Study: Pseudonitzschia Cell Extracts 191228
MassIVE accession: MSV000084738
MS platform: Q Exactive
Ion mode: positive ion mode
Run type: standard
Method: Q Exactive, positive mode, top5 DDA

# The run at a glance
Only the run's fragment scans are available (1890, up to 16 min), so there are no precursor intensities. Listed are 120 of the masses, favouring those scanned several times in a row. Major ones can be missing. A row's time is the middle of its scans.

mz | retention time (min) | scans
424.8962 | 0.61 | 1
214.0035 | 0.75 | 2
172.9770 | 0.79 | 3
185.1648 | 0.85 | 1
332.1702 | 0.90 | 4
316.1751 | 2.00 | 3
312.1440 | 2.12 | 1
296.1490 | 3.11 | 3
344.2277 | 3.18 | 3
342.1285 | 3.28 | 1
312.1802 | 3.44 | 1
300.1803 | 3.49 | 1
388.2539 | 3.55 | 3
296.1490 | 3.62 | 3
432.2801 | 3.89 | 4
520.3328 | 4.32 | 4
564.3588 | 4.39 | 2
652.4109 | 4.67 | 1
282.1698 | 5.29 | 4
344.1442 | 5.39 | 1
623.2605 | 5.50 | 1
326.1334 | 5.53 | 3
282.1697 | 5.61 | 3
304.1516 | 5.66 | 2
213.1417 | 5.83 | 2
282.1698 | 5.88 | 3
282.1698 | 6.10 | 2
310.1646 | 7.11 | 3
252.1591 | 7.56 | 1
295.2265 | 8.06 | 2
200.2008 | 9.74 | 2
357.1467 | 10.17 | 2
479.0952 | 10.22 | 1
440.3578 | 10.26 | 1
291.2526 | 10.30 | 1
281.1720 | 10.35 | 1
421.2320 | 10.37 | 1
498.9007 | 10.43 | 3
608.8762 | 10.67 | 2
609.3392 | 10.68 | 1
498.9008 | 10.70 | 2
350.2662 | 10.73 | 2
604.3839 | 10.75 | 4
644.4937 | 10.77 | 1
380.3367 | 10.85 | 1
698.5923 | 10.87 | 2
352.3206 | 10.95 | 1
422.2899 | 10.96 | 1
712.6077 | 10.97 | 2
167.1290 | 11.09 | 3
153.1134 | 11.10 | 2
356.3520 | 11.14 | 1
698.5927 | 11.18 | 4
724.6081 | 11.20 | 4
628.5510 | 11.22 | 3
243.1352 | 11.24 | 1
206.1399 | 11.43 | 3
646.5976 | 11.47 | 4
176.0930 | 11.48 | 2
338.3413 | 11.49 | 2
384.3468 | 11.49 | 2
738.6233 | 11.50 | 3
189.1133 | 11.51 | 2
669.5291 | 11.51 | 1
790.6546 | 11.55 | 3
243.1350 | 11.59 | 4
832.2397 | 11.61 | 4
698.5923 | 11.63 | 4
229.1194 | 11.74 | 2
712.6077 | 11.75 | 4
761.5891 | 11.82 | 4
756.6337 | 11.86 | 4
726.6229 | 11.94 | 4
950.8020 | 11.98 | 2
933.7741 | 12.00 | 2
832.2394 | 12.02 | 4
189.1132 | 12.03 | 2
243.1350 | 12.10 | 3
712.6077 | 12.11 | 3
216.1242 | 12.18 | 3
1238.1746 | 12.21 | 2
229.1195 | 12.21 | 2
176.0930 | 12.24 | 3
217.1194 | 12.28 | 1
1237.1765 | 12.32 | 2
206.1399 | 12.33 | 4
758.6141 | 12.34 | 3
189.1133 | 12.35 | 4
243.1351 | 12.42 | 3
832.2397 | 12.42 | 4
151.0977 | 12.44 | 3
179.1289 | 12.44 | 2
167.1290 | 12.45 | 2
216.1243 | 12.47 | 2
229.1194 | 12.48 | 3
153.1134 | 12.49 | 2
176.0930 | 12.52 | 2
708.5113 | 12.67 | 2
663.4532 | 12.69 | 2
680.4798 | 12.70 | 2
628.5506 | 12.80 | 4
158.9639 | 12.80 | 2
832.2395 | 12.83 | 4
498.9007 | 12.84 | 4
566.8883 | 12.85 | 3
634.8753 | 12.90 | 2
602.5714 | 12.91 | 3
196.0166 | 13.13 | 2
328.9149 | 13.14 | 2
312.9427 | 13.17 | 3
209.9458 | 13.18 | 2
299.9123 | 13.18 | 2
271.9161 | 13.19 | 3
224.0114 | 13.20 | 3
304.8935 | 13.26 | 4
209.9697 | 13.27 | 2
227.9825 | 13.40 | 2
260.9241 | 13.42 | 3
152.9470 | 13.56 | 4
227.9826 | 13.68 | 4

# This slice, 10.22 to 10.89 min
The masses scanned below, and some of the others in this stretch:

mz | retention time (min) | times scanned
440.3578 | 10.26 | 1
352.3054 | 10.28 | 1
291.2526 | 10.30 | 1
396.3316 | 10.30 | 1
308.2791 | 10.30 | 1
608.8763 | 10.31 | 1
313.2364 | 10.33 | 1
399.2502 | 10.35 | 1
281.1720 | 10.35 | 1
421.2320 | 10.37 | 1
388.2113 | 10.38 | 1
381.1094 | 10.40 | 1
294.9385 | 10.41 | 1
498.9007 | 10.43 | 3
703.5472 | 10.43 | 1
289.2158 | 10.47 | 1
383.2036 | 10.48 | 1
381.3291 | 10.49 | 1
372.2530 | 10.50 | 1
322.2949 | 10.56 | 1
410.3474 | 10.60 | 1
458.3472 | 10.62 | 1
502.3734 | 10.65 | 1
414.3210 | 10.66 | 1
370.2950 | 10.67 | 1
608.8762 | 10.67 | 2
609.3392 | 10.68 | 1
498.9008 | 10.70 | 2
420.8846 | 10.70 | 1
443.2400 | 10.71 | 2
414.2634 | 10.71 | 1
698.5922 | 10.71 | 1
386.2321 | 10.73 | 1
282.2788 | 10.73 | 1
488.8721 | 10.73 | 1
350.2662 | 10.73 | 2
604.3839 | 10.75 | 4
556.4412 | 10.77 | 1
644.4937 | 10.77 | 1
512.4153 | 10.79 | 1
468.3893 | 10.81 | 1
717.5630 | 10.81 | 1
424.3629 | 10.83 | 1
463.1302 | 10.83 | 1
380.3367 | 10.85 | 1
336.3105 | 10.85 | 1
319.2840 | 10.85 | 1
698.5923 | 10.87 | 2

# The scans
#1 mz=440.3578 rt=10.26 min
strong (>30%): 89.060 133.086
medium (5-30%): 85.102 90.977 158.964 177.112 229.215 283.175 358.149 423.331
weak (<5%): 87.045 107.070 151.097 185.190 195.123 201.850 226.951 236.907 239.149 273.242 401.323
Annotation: Ion C22H50NO7+, likely [M+NH4]+ of C22H46O7; structure open. Class: Organooxygen compounds.
Chance of each structure for C22H46O7 [M+NH4]+:
  CCCCCCCCCCOCCOCCOCCOCCOCCOCCO, p=45%
  CC(C)CCCCCCCOCCOCCOCCOCCOCCOCCO, p=6%
  something else, p=49%
Peak formulas, by exact mass:
  283.175 = C12H27O7+
  239.149 = C10H23O6+
  177.112 = C8H17O4+
  133.086 = C6H13O3+
  89.060 = C4H9O2+
  85.102 = C6H13+

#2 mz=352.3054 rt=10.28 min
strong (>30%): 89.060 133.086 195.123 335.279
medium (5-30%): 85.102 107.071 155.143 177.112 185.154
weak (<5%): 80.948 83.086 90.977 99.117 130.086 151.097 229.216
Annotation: Ion C18H42NO5+, likely [M+NH4]+ of C18H38O5; structure open. Class: Organooxygen compounds.
Chance of each structure for C18H38O5 [M+NH4]+:
  2-[2-[2-(2-decoxyethoxy)ethoxy]ethoxy]ethanol, CCCCCCCCCCOCCOCCOCCOCCO, p=37%
  2-[2-[2-[2-(8-methylnonoxy)ethoxy]ethoxy]ethoxy]ethanol, CC(C)CCCCCCCOCCOCCOCCOCCO, p=5%
  something else, p=58%
Peak formulas, by exact mass:
  195.123 = C8H19O5+
  185.154 = C11H21O2+
  155.143 = C10H19O+
  151.097 = C6H15O4+
  107.071 = C4H11O3+
  85.102 = C6H13+

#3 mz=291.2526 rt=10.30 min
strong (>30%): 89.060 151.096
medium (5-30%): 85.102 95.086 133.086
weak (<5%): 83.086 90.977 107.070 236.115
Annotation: Ion C16H35O4+, likely [M+H]+ of C16H34O4; structure open. Class: Organooxygen compounds.
Peak formulas, by exact mass:
  151.096 = C6H15O4+
  107.070 = C4H11O3+
  95.086 = C7H11+
  85.102 = C6H13+

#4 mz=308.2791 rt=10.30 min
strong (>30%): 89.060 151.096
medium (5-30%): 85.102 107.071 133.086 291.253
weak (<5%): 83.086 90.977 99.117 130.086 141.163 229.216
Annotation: Comes out with scan 3, and together they fit one molecule, C16H34O4, as [M+H]+ there and [M+NH4]+ here. [M+NH4]+ of C16H34O4; a weak lead is 2-[2-(2-decoxyethoxy)ethoxy]ethanol, CCCCCCCCCCOCCOCCOCCO or something close to it. Class: Organooxygen compounds.
Peak formulas, by exact mass:
  151.096 = C6H15O4+
  107.071 = C4H11O3+
  85.102 = C6H13+

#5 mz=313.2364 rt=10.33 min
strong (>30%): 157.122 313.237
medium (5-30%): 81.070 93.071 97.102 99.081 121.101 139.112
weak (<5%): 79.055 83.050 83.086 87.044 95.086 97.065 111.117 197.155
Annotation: Ion formula C18H33O4+; adduct and structure open.
Peak formulas, by exact mass:
  313.237 = precursor
  157.122 = C9H17O2+
  139.112 = C9H15O+
  121.101 = C9H13+
  99.081 = C6H11O+
  97.102 = C7H13+
  95.086 = C7H11+
  93.071 = C7H9+
  81.070 = C6H9+

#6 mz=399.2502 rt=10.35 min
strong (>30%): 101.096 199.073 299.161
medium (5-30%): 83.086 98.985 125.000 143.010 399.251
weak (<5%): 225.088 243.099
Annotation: Best structure, with high confidence: Tri(butoxyethyl)phosphate, CCCCOCCOP(=O)(OCCOCCCC)OCCOCCCC (C18H39O7P, [M+H]+). Class: Organic phosphoric acids and derivatives.
Chance of each structure for C18H39O7P [M+H]+:
  Tri(butoxyethyl)phosphate, CCCCOCCOP(=O)(OCCOCCCC)OCCOCCCC, p=90%
  something else, p=10%
Peak formulas, by exact mass:
  399.251 = precursor
  199.073 = C6H16O5P+
  143.010 = C2H8O5P+
  125.000 = C2H6O4P+
  101.096 = C6H13O+ (*CCOCCCC)
  98.985 = H4O4P+
  83.086 = C6H11+

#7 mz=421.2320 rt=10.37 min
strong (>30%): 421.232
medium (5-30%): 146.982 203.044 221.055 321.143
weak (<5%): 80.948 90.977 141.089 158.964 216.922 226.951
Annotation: Appears at about the same time as scan 6, and the two masses fit one molecule, C18H39O7P, as [M+H]+ there and [M+Na]+ here. That would make the ion C18H39NaO7P+.
Chance of each structure for C18H39O7P [M+Na]+:
  Tri(butoxyethyl)phosphate, CCCCOCCOP(=O)(OCCOCCCC)OCCOCCCC, p=17%
  something else, p=83%
Peak formulas, by exact mass:
  421.232 = precursor
  221.055 = C6H15NaO5P+
  203.044 = C6H13NaO4P+
  146.982 = C2H5NaO4P+
  141.089 = C6H14NaO2+

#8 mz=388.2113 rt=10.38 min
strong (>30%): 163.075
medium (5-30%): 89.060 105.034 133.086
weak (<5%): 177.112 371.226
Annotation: Tentative composition C22H30NO5+.
Peak formulas, by exact mass:
  163.075 = C10H11O2+
  105.034 = C7H5O+

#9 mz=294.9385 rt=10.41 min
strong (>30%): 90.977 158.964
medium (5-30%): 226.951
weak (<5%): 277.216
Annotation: Reads as salt cluster ion.

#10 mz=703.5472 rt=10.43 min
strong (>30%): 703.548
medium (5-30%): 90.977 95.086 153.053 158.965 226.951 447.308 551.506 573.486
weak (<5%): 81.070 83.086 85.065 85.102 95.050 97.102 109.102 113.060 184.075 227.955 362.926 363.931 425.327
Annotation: Unknown.

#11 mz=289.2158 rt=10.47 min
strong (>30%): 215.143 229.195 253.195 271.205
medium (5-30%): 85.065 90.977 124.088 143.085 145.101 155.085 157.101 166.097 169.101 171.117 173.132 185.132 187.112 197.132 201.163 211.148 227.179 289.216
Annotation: Ion formula C19H29O2+; adduct and structure open.
Peak formulas, by exact mass:
  289.216 = precursor
  271.205 = C19H27O+ loss of H2O
  229.195 = C17H25+ loss of C2H4O2
  227.179 = C17H23+ loss of C2H6O2
  215.143 = C15H19O+ loss of C4H10O
  211.148 = C16H19+
  201.163 = C15H21+ loss of C4H8O2
  187.112 = C13H15O+
  173.132 = C13H17+
  171.117 = C13H15+
  157.101 = C12H13+
  155.085 = C12H11+
  145.101 = C11H13+
  143.085 = C11H11+
  85.065 = C5H9O+

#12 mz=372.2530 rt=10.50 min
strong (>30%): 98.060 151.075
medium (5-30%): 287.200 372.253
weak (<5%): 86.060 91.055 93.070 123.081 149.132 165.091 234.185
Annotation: Ion formula C23H34NO3+; adduct and structure open.
Peak formulas, by exact mass:
  372.253 = precursor
  151.075 = C9H11O2+
  149.132 = C11H17+
  98.060 = C5H8NO+

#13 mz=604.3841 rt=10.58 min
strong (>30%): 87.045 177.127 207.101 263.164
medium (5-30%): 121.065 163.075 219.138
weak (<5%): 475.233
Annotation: [M+NH4]+ of C34H50O8, probably Cc1cc(CCC(=O)OCCOCCOCCOC(=O)CCc2cc(C)c(O)c(C(C)(C)C)c2)cc(C(C)(C)C)c1O. Class: Benzene and substituted derivatives.
Chance of each structure for C34H50O8 [M+NH4]+:
  Cc1cc(CCC(=O)OCCOCCOCCOC(=O)CCc2cc(C)c(O)c(C(C)(C)C)c2)cc(C(C)(C)C)c1O, p=85%
  something else, p=15%
Peak formulas, by exact mass:
  263.164 = C16H23O3+ (*CCOC(=O)CCc1cc(C)c(O)c(C(C)(C)C)c1)
  219.138 = C14H19O2+ (*C(=O)CCc1cc(C)c(O)c(C(C)(C)C)c1)
  207.101 = C12H15O3+
  177.127 = C12H17O+ (*Cc1cc(C)c(O)c(C(C)(C)C)c1)
  163.075 = C10H11O2+
  121.065 = C8H9O+
  87.045 = C4H7O2+

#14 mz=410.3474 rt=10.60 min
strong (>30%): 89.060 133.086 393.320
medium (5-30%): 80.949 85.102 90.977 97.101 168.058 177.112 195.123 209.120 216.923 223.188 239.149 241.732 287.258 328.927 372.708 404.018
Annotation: [M+NH4]+ of C21H44O6; a weak lead is 2-[2-[2-[2-(2-undecoxyethoxy)ethoxy]ethoxy]ethoxy]ethanol, CCCCCCCCCCCOCCOCCOCCOCCOCCO or something close to it. Class: Organooxygen compounds.
Peak formulas, by exact mass:
  239.149 = C10H23O6+
  195.123 = C8H19O5+
  97.101 = C7H13+
  85.102 = C6H13+

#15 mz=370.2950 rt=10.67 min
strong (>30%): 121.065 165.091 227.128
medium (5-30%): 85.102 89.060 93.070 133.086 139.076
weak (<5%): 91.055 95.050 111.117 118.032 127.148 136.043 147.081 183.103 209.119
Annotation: Ion C21H40NO4+, likely [M+NH4]+ of C21H36O4; structure open. Class: Phenol ethers.
Chance of each structure for C21H36O4 [M+NH4]+:
  CCCCCCC(C)(C)c1ccc(OCCOCCOCCO)cc1, p=29%
  something else, p=71%
Peak formulas, by exact mass:
  227.128 = C12H19O4+
  165.091 = C10H13O2+
  139.076 = C8H11O2+
  121.065 = C8H9O+
  93.070 = C7H9+
  85.102 = C6H13+

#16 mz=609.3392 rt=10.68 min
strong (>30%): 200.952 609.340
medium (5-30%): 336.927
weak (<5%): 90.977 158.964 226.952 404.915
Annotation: Appears at about the same time as scan 13, and the two masses fit one molecule, C34H50O8, as [M+NH4]+ there and [M+Na]+ here. That would make the ion C34H50NaO8+.

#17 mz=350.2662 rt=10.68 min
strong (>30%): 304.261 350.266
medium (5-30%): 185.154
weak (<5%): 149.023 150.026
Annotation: Ion formula C19H37NNaO3+; adduct and structure open. This ion alone may not settle the call.
Peak formulas, by exact mass:
  350.266 = precursor
  304.261 = C18H35NNaO+ loss of CH2O2
  185.154 = C11H21O2+

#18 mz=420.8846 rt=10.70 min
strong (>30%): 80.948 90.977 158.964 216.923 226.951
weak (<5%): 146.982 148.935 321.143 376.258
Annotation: Reads as inorganic or metal-containing ion.

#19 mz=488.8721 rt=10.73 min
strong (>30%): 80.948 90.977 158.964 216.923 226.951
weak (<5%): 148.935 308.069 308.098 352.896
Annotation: Reads as inorganic or metal-containing ion.

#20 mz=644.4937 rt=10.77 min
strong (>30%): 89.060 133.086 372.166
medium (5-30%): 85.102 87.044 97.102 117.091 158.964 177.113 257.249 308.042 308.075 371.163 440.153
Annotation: [M+NH4]+ of C32H66O11; a weak lead is CCCCCCCCCCCCOCCOCCOCCOCCOCCOCCOCCOCCOCCOCCO or something close to it.
Peak formulas, by exact mass:
  257.249 = C16H33O2+
  177.113 = C8H17O4+
  133.086 = C6H13O3+
  117.091 = C6H13O2+
  97.102 = C7H13+
  89.060 = C4H9O2+
  87.044 = C4H7O2+
  85.102 = C6H13+

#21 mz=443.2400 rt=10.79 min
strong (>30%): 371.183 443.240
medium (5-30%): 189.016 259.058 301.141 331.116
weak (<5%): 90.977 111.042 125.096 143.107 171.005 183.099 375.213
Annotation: Ion C24H36NaO6+, likely [M+Na]+ of C24H36O6; structure open.

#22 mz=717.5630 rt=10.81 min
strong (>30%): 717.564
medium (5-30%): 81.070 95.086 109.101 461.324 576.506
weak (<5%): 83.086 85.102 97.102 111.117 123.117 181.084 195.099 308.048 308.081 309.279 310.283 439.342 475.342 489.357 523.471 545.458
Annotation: Tentative composition C42H78NaO7+. This ion alone may not settle the call.
Peak formulas, by exact mass:
  717.564 = precursor
  545.458 = C35H61O4+
  523.471 = C31H64NaO4+
  489.357 = C28H50NaO5+
  475.342 = C27H48NaO5+
  461.324 = C26H46NaO5+
  439.342 = C26H47O5+
  309.279 = C20H37O2+
  195.099 = C9H16NaO3+
  181.084 = C8H14NaO3+
  123.117 = C9H15+
  111.117 = C8H15+
  109.101 = C8H13+
  97.102 = C7H13+
  95.086 = C7H11+
  85.102 = C6H13+
  83.086 = C6H11+
  81.070 = C6H9+

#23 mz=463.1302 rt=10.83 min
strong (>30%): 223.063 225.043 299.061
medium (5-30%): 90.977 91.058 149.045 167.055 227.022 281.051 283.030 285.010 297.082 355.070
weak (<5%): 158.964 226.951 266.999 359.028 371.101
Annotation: Reads as siloxane background ion.

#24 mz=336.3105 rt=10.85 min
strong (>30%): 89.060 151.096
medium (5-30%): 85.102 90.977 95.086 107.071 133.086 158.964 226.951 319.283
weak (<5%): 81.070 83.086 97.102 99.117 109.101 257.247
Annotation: [M+NH4]+ of C18H38O4; probably Triethylene Glycol Monododecyl Ether, CCCCCCCCCCCCOCCOCCOCCO or a near isomer.
Peak formulas, by exact mass:
  151.096 = C6H15O4+
  107.071 = C4H11O3+
  97.102 = C7H13+
  95.086 = C7H11+
  85.102 = C6H13+
  81.070 = C6H9+

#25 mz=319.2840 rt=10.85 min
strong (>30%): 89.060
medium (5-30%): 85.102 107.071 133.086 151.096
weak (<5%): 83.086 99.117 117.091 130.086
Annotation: Comes out with scan 24, and the two masses fit one molecule, C18H38O4, as [M+NH4]+ there and [M+H]+ here. Tentative: Triethylene Glycol Monododecyl Ether (C18H38O4, [M+H]+), CCCCCCCCCCCCOCCOCCOCCO, or a close isomer. Branching and double-bond position are not determined by this spectrum.
Peak formulas, by exact mass:
  151.096 = C6H15O4+
  107.071 = C4H11O3+
  99.117 = C7H15+
  85.102 = C6H13+

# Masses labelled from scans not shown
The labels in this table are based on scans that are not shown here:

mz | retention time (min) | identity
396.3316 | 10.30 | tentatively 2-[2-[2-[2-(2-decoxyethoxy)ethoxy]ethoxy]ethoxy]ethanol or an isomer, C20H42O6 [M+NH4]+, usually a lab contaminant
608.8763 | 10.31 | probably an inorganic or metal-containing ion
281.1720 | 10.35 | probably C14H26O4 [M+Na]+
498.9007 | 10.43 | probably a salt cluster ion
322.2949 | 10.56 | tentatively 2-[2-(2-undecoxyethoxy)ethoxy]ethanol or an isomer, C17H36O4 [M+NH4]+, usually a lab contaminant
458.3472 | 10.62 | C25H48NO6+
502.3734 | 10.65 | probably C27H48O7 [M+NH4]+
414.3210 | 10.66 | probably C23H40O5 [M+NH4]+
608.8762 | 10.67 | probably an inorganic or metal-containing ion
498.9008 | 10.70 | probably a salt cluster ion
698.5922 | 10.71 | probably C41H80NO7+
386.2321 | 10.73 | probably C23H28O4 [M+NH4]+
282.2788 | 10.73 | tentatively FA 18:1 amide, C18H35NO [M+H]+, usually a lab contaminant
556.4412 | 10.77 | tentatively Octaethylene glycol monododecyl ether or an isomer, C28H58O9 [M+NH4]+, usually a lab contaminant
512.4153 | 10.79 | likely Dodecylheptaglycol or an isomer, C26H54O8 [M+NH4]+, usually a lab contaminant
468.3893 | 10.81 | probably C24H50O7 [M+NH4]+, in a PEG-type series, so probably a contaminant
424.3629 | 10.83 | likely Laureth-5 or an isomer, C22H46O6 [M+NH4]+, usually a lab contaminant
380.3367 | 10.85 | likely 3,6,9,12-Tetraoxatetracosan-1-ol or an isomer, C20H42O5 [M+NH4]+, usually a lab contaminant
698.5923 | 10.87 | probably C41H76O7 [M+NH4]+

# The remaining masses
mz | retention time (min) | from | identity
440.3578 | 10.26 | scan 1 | probably C22H46O7 [M+NH4]+
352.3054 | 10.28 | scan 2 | probably C18H38O5 [M+NH4]+
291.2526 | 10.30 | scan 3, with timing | probably [M+H]+ of the molecule that gives 308.2791 (tentatively 2-[2-(2-decoxyethoxy)ethoxy]ethanol or an isomer), usually a lab contaminant
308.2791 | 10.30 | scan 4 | tentatively 2-[2-(2-decoxyethoxy)ethoxy]ethanol or an isomer, C16H34O4 [M+NH4]+, usually a lab contaminant
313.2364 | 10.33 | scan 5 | C18H33O4+
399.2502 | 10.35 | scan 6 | Tri(butoxyethyl)phosphate, C18H39O7P [M+H]+, usually a lab contaminant
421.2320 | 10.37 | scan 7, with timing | probably [M+Na]+ of the molecule that gives 399.2502 (Tri(butoxyethyl)phosphate), usually a lab contaminant
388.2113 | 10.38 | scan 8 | tentatively C22H30NO5+
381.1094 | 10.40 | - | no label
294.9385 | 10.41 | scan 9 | probably a salt cluster ion
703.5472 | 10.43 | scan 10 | no label
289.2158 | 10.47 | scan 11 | C19H29O2+
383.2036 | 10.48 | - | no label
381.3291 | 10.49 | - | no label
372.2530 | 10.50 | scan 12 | C23H34NO3+
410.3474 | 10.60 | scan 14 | tentatively 2-[2-[2-[2-(2-undecoxyethoxy)ethoxy]ethoxy]ethoxy]ethanol or an isomer, C21H44O6 [M+NH4]+, usually a lab contaminant
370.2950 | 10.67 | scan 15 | probably C21H36O4 [M+NH4]+
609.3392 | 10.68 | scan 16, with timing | probably [M+Na]+ of the molecule that gives 604.3839 (C34H50O8), usually a lab contaminant
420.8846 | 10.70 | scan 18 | probably an inorganic or metal-containing ion
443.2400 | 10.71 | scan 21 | probably C24H36O6 [M+Na]+
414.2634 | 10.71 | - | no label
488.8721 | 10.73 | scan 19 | probably an inorganic or metal-containing ion
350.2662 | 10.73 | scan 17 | probably C19H37NNaO3+
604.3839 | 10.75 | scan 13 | likely Cc1cc(CCC(=O)OCCOCCOCCOC(=O)CCc2cc(C)c(O)c(C(C)(C)C)c2)cc(C(C)(C)C)c1O, C34H50O8 [M+NH4]+, usually a lab contaminant
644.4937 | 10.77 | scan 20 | tentatively CCCCCCCCCCCCOCCOCCOCCOCCOCCOCCOCCOCCOCCOCCO or an isomer, C32H66O11 [M+NH4]+, usually a lab contaminant
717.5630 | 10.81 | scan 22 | tentatively C42H78NaO7+
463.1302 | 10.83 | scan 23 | probably a siloxane background ion
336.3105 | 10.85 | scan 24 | likely Triethylene Glycol Monododecyl Ether or an isomer, C18H38O4 [M+NH4]+, usually a lab contaminant
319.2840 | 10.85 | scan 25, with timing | probably [M+H]+ of the molecule that gives 336.3105 (likely Triethylene Glycol Monododecyl Ether or an isomer), usually a lab contaminant

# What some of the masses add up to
- At 10.30 min, 2 masses probably come from one molecule, tentatively 2-[2-(2-decoxyethoxy)ethoxy]ethanol or an isomer (C16H34O4), usually a lab contaminant: 308.2791 [M+NH4]+ and 291.2526 [M+H]+.
- At 10.35 min, 2 masses probably come from one molecule, Tri(butoxyethyl)phosphate (C18H39O7P), usually a lab contaminant: 399.2502 [M+H]+ and 421.2320 [M+Na]+.
- At 10.75 min, 2 masses probably come from one molecule, likely Cc1cc(CCC(=O)OCCOCCOCCOC(=O)CCc2cc(C)c(O)c(C(C)(C)C)c2)cc(C(C)(C)C)c1O (C34H50O8), usually a lab contaminant: 604.3839 [M+NH4]+ and 609.3392 [M+Na]+.
- At 10.85 min, 2 masses probably come from one molecule, likely Triethylene Glycol Monododecyl Ether or an isomer (C18H38O4), usually a lab contaminant: 336.3105 [M+NH4]+ and 319.2840 [M+H]+.